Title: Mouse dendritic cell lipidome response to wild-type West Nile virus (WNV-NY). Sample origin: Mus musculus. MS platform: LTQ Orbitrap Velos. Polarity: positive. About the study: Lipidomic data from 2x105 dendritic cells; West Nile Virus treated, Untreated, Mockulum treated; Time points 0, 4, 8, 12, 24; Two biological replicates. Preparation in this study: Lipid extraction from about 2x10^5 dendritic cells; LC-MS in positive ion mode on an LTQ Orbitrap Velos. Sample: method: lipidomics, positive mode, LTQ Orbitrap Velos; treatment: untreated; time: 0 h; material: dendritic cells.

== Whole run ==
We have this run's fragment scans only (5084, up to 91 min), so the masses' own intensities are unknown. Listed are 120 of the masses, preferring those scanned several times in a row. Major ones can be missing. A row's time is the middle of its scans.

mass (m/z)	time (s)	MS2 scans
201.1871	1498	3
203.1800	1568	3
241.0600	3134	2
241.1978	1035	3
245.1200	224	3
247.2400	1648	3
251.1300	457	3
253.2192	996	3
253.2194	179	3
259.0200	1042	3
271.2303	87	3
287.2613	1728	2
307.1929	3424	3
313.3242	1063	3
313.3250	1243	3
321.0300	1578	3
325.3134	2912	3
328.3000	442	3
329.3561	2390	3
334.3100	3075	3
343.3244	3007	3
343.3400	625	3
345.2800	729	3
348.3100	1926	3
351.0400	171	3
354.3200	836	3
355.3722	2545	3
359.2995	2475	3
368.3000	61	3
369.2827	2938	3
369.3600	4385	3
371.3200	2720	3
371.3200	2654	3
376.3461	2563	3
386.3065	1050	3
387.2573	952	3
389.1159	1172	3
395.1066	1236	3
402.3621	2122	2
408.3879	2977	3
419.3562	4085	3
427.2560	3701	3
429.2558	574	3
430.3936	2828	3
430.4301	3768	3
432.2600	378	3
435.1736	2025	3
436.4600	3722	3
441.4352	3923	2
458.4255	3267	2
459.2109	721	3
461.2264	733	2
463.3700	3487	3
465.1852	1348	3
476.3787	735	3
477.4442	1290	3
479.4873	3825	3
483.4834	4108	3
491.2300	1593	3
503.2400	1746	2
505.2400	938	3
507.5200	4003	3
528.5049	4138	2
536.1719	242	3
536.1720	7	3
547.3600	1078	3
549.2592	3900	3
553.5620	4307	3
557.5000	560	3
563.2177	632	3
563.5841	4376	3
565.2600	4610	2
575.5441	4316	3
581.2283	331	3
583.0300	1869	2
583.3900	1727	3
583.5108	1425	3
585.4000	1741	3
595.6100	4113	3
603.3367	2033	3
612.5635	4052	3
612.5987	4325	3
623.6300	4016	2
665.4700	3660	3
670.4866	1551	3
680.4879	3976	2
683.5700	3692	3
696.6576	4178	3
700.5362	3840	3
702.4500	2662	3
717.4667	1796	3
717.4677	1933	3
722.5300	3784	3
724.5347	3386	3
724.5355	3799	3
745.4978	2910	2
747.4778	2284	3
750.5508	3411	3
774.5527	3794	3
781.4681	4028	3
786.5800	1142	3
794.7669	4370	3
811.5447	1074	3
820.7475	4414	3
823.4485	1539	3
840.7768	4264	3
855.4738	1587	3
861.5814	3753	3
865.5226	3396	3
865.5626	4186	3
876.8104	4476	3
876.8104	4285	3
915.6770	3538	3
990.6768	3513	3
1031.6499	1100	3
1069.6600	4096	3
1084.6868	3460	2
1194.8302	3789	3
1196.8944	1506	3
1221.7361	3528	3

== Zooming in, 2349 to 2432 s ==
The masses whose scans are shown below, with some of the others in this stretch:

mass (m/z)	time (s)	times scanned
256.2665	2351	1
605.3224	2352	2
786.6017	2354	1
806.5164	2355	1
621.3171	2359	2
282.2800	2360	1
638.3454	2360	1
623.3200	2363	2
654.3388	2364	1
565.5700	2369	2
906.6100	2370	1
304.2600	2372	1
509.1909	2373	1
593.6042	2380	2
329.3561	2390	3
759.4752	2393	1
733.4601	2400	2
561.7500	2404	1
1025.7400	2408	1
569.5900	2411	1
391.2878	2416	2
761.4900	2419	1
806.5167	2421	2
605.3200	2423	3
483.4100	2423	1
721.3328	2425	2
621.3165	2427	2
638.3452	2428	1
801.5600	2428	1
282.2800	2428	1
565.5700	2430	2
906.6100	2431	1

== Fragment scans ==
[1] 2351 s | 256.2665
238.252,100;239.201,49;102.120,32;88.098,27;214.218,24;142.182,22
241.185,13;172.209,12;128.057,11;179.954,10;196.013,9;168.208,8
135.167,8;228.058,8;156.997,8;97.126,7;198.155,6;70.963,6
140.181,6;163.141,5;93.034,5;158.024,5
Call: Precursor loses C3H6 to 214.218. Fragments with one fitting formula: 172.209 C11H26N+.

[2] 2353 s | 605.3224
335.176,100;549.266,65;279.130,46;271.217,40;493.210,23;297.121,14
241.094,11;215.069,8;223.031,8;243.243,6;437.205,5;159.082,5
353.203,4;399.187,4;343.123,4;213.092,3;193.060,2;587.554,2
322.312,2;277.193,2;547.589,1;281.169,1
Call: Likely Bis (2,4-di-tert-butylphenyl) pentaerythritol diphosphite, CC(C)(C)c1ccc(OP2OCC3(CO2)COP(Oc2ccc(C(C)(C)C)cc2C(C)(C)C)OC3)c(C(C)(C)C)c1 (C33H50O6P2, [M+H]+). Estimated probability 0.73. Class: Benzene and substituted derivatives. A better scan would help confirm this.
Structure candidates for C33H50O6P2 [M+H]+, most likely first:
Bis (2,4-di-tert-butylphenyl) pentaerythritol diphosphite, CC(C)(C)c1ccc(OP2OCC3(CO2)COP(Oc2ccc(C(C)(C)C)cc2C(C)(C)C)OC3)c(C(C)(C)C)c1 (73%)
not listed (27%)
Fragment ions:
159.082 C11H11O+

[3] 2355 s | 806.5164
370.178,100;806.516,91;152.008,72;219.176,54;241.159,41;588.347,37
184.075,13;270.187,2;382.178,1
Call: Tentatively CC(C)Cc1cc(Cn2c(=O)n(Cc3cc(CC(C)C)c(O)c(C(C)(C)C)c3)c(=O)n(Cc3cc(CC(C)C)c(O)c(C(C)(C)C)c3)c2=O)cc(C(C)(C)C)c1O or a related isomer (C48H69N3O6, [M+Na]+). Estimated probability 0.51.
Fragment ions:
152.008 C3H3N3NaO3+
806.516 C48H69N3NaO6+ precursor

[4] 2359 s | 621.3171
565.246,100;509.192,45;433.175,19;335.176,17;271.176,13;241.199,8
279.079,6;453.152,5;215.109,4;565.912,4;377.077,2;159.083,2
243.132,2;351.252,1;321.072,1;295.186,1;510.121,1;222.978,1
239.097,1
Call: The ion is C33H51O7P2+. A better scan would help confirm this.

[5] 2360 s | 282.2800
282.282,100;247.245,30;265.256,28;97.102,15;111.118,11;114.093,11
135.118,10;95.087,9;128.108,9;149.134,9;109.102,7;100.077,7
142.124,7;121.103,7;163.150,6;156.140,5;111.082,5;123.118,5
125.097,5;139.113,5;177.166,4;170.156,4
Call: Tentatively the lipid FA 18:1 amide (C18H35NO, [M+H]+). Estimated probability 0.53.
Fragment ions:
95.087 C7H11+ (loss of C11H25NO)
97.102 C7H13+ (loss of C11H23NO)
100.077 C5H10NO+ (loss of C13H26)
109.102 C8H13+ (loss of C10H23NO)
111.082 C7H11O+ (loss of C11H25N)
111.118 C8H15+ (loss of C10H21NO)
114.093 C6H12NO+ (loss of C12H24)
121.103 C9H13+
123.118 C9H15+ (loss of C9H21NO)
125.097 C8H13O+ (loss of C10H23N)
128.108 C7H14NO+ (loss of C11H22)
135.118 C10H15+
139.113 C9H15O+ (loss of C9H21N)
142.124 C8H16NO+ (loss of C10H20)
149.134 C11H17+
156.140 C9H18NO+ (loss of C9H18)
170.156 C10H20NO+ (loss of C8H16)
247.245 C18H31+ (loss of H2O + NH3)
265.256 C18H33O+ (loss of NH3)
282.282 C18H36NO+ precursor

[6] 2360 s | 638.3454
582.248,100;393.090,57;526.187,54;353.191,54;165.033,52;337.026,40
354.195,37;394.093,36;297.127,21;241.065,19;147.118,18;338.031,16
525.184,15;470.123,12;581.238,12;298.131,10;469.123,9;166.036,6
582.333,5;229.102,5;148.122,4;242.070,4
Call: Ion formula probably C33H54NO7P2+. This ion alone may not settle the call.

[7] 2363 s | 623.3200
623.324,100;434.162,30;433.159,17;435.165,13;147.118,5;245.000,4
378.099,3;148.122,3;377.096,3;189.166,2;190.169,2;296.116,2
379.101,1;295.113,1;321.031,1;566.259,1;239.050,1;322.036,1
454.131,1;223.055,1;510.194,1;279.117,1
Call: Likely formula C33H50O7P2 ([M+H]+, ion C33H51O7P2+). The selected precursor is its M+2 isotope peak. Estimated probability 0.71.

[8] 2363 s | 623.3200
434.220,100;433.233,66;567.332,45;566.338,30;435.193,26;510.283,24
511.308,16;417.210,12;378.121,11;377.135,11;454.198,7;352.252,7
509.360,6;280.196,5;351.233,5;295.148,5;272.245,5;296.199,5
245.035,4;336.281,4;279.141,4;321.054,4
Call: Likely formula C33H50O7P2 ([M+H]+, ion C33H51O7P2+). The selected precursor is its M+2 isotope peak. Estimated probability 0.74.

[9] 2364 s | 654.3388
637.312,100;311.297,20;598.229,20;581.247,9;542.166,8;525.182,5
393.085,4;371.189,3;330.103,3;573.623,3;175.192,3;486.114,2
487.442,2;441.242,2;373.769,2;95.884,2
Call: Candidate ion formulas, none certain: C42H44N3O4+, score 0.33. Precursor loses NH3 to 637.312.

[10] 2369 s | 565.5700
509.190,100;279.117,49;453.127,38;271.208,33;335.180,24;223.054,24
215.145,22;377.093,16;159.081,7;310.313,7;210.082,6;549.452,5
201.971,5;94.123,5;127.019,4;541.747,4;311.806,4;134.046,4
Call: Ion formula probably C36H73N2O2+.

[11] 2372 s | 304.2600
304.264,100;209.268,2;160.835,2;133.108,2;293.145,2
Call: The ion is C18H35NNaO+. This ion alone may not settle the call.

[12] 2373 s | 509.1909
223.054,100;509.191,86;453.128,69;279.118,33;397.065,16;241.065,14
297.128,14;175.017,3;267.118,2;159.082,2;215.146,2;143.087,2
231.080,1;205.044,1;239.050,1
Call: Reads as metal adduct ion. Estimated probability 0.66.

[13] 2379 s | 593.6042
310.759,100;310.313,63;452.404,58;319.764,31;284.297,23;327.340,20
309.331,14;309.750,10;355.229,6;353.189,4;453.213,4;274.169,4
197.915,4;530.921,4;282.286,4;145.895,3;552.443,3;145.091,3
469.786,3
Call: Ion formula probably C38H77N2O2+. Some main peaks are unassigned, so the spectrum may be mixed.

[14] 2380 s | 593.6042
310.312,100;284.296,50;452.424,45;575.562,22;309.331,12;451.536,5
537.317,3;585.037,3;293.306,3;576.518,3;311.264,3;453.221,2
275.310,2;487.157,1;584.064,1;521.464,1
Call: Tentatively CCCCCCCCCCCCCCCCCC(=O)NCCNC(=O)CCCCCCCCCCCCCCCCC or a related isomer (C38H76N2O2, [M+H]+). Estimated probability 0.56.
Fragment ions:
284.296 C18H38NO+
309.331 C20H41N2+
310.312 C20H40NO+

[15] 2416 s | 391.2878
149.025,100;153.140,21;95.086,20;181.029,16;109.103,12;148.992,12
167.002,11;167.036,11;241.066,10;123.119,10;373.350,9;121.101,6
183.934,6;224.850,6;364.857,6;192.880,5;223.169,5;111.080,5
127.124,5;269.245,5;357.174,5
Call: Tentatively Dioctyl Phthalate, CCCCCCCCOC(=O)c1ccccc1C(=O)OCCCCCCCC or a related isomer (C24H38O4, [M+H]+). Estimated probability 0.60. Class: Benzene and substituted derivatives.
Fragment ions:
95.086 C7H11+
109.103 C8H13+
121.101 C9H13+
123.119 C9H15+
149.025 C8H5O3+
167.036 C8H7O4+
223.169 C14H23O2+ (loss of C10H16O2)

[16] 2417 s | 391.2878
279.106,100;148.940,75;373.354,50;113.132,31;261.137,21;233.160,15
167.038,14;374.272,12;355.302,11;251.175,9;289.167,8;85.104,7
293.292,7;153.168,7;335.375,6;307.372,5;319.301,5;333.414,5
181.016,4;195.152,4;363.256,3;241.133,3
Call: Ion formula probably C24H39O4+. A better scan would help confirm this. Some main peaks are unassigned, so the spectrum may be mixed.

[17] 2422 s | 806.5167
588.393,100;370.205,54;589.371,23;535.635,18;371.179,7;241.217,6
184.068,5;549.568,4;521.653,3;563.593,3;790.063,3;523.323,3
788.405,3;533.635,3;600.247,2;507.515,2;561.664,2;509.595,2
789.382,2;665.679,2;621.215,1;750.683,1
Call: Likely formula C48H69N3O6 ([M+Na]+, ion C48H69N3NaO6+). A better scan would help confirm this. Estimated probability 0.75.
Fragment ions:
241.217 C15H29O2+

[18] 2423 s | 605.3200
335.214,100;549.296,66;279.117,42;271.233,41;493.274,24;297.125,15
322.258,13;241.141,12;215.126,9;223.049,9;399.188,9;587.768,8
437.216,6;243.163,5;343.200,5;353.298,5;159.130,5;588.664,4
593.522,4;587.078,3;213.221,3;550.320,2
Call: Ion formula probably C33H51O6P2+. Estimated probability 0.59. Class: Benzene and substituted derivatives.
Structure candidates for C33H50O6P2 [M+H]+, most likely first:
Bis (2,4-di-tert-butylphenyl) pentaerythritol diphosphite, CC(C)(C)c1ccc(OP2OCC3(CO2)COP(Oc2ccc(C(C)(C)C)cc2C(C)(C)C)OC3)c(C(C)(C)C)c1 (43%)
not listed (57%)
Fragment ions:
223.049 C4H17O6P2+
549.296 C30H47O5P2+ (loss of C3H4O)

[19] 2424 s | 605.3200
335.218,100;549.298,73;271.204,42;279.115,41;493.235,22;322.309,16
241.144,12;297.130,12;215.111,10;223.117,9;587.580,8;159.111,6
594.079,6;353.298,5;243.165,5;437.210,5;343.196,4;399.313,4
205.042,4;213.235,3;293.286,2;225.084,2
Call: Likely Bis (2,4-di-tert-butylphenyl) pentaerythritol diphosphite, CC(C)(C)c1ccc(OP2OCC3(CO2)COP(Oc2ccc(C(C)(C)C)cc2C(C)(C)C)OC3)c(C(C)(C)C)c1 (C33H50O6P2, [M+H]+). A better scan would help confirm this. Estimated probability 0.73.
Structure candidates for C33H50O6P2 [M+H]+, most likely first:
Bis (2,4-di-tert-butylphenyl) pentaerythritol diphosphite, CC(C)(C)c1ccc(OP2OCC3(CO2)COP(Oc2ccc(C(C)(C)C)cc2C(C)(C)C)OC3)c(C(C)(C)C)c1 (73%)
not listed (27%)
Fragment ions:
215.111 C14H15O2+
493.235 C26H39O5P2+ (loss of C7H12O)
549.298 C30H47O5P2+ (loss of C3H4O)

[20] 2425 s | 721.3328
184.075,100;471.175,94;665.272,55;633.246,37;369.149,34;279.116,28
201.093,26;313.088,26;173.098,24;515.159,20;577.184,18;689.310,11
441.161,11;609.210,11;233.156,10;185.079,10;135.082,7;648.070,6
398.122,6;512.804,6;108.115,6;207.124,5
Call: Precursor loses CH4O to 689.310, C4H8 to 665.272.

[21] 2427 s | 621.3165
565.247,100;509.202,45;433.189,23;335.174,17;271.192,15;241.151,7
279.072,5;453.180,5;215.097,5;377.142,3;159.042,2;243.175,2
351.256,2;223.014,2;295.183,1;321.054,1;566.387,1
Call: The ion is C33H51O7P2+. A better scan would help confirm this.

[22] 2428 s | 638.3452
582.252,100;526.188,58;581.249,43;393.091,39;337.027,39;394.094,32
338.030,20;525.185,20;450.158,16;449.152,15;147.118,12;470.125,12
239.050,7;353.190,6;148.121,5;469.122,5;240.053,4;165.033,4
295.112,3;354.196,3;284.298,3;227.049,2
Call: Ion formula probably C33H54NO7P2+. This ion alone may not settle the call.

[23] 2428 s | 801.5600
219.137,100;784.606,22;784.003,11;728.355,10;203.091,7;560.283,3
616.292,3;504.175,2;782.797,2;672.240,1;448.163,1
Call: Ion formula probably C48H73N4O6+. This ion alone may not settle the call. Estimated probability 0.72.
Fragment ions:
219.137 C9H19N2O4+

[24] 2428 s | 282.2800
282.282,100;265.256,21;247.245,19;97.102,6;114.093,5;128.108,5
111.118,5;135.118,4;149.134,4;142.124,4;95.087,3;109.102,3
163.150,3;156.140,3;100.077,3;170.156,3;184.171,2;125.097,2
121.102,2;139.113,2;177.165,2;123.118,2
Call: Tentatively the lipid FA 18:1 amide (C18H35NO, [M+H]+). Estimated probability 0.53.
Fragment ions:
95.087 C7H11+ (loss of C11H25NO)
97.102 C7H13+ (loss of C11H23NO)
100.077 C5H10NO+ (loss of C13H26)
109.102 C8H13+ (loss of C10H23NO)
111.118 C8H15+ (loss of C10H21NO)
114.093 C6H12NO+ (loss of C12H24)
121.102 C9H13+
123.118 C9H15+ (loss of C9H21NO)
125.097 C8H13O+ (loss of C10H23N)
128.108 C7H14NO+ (loss of C11H22)
135.118 C10H15+
139.113 C9H15O+ (loss of C9H21N)
142.124 C8H16NO+ (loss of C10H20)
149.134 C11H17+
156.140 C9H18NO+ (loss of C9H18)
170.156 C10H20NO+ (loss of C8H16)
184.171 C11H22NO+ (loss of C7H14)
247.245 C18H31+ (loss of H2O + NH3)
265.256 C18H33O+ (loss of NH3)
282.282 C18H36NO+ precursor

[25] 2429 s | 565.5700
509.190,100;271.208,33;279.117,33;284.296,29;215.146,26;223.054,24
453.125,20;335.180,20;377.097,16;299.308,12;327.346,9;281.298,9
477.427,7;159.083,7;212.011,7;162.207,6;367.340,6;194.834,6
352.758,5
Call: Ion formula probably C36H73N2O2+.

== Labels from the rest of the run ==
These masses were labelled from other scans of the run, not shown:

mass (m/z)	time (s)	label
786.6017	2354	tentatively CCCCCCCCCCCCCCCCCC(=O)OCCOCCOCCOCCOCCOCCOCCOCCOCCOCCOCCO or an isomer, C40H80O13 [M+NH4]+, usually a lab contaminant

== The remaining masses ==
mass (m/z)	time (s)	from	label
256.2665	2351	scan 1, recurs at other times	unknown (perhaps background, or a peak's tail)
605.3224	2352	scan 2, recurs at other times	likely Bis (2,4-di-tert-butylphenyl) pentaerythritol diphosphite, C33H50O6P2 [M+H]+, usually a lab contaminant (perhaps background, or a peak's tail)
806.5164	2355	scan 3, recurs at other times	tentatively CC(C)Cc1cc(Cn2c(=O)n(Cc3cc(CC(C)C)c(O)c(C(C)(C)C)c3)c(=O)n(Cc3cc(CC(C)C)c(O)c(C(C)(C)C)c3)c2=O)cc(C(C)(C)C)c1O or an isomer, C48H69N3O6 [M+Na]+, usually a lab contaminant (perhaps background, or a peak's tail)
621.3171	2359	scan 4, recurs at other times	probably C33H51O7P2+ (perhaps background, or a peak's tail)
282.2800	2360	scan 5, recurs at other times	tentatively FA 18:1 amide, C18H35NO [M+H]+, usually a lab contaminant (perhaps background, or a peak's tail)
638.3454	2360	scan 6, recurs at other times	tentatively C33H54NO7P2+ (perhaps background, or a peak's tail)
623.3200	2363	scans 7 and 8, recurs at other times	perhaps an isotope peak of C33H51O7P2+ (perhaps background, or a peak's tail)
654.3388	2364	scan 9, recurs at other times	unknown (perhaps background, or a peak's tail)
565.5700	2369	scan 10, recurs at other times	tentatively C36H73N2O2+ (perhaps background, or a peak's tail)
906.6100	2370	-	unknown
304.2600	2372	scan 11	probably C18H35NNaO+
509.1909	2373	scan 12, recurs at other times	probably a metal adduct ion (perhaps background, or a peak's tail)
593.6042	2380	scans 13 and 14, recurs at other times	tentatively CCCCCCCCCCCCCCCCCC(=O)NCCNC(=O)CCCCCCCCCCCCCCCCC or an isomer, C38H76N2O2 [M+H]+, usually a lab contaminant (perhaps background, or a peak's tail)
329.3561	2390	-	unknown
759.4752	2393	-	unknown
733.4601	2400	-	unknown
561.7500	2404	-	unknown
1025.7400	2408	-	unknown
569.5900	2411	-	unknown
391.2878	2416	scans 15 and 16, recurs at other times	tentatively Dioctyl Phthalate or an isomer, C24H38O4 [M+H]+, usually a lab contaminant (perhaps background, or a peak's tail)
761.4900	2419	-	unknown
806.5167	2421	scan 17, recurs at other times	probably C48H69N3O6 [M+Na]+ (perhaps background, or a peak's tail)
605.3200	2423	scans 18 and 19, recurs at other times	likely Bis (2,4-di-tert-butylphenyl) pentaerythritol diphosphite, C33H50O6P2 [M+H]+, usually a lab contaminant (perhaps background, or a peak's tail)
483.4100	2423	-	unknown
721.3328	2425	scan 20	unknown
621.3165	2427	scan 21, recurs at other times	probably C33H51O7P2+ (perhaps background, or a peak's tail)
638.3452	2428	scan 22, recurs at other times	tentatively C33H54NO7P2+ (perhaps background, or a peak's tail)
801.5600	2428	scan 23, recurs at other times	tentatively C48H73N4O6+ (perhaps background, or a peak's tail)
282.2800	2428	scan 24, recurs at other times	tentatively FA 18:1 amide, C18H35NO [M+H]+, usually a lab contaminant (perhaps background, or a peak's tail)
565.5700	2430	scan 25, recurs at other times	tentatively C36H73N2O2+ (perhaps background, or a peak's tail)
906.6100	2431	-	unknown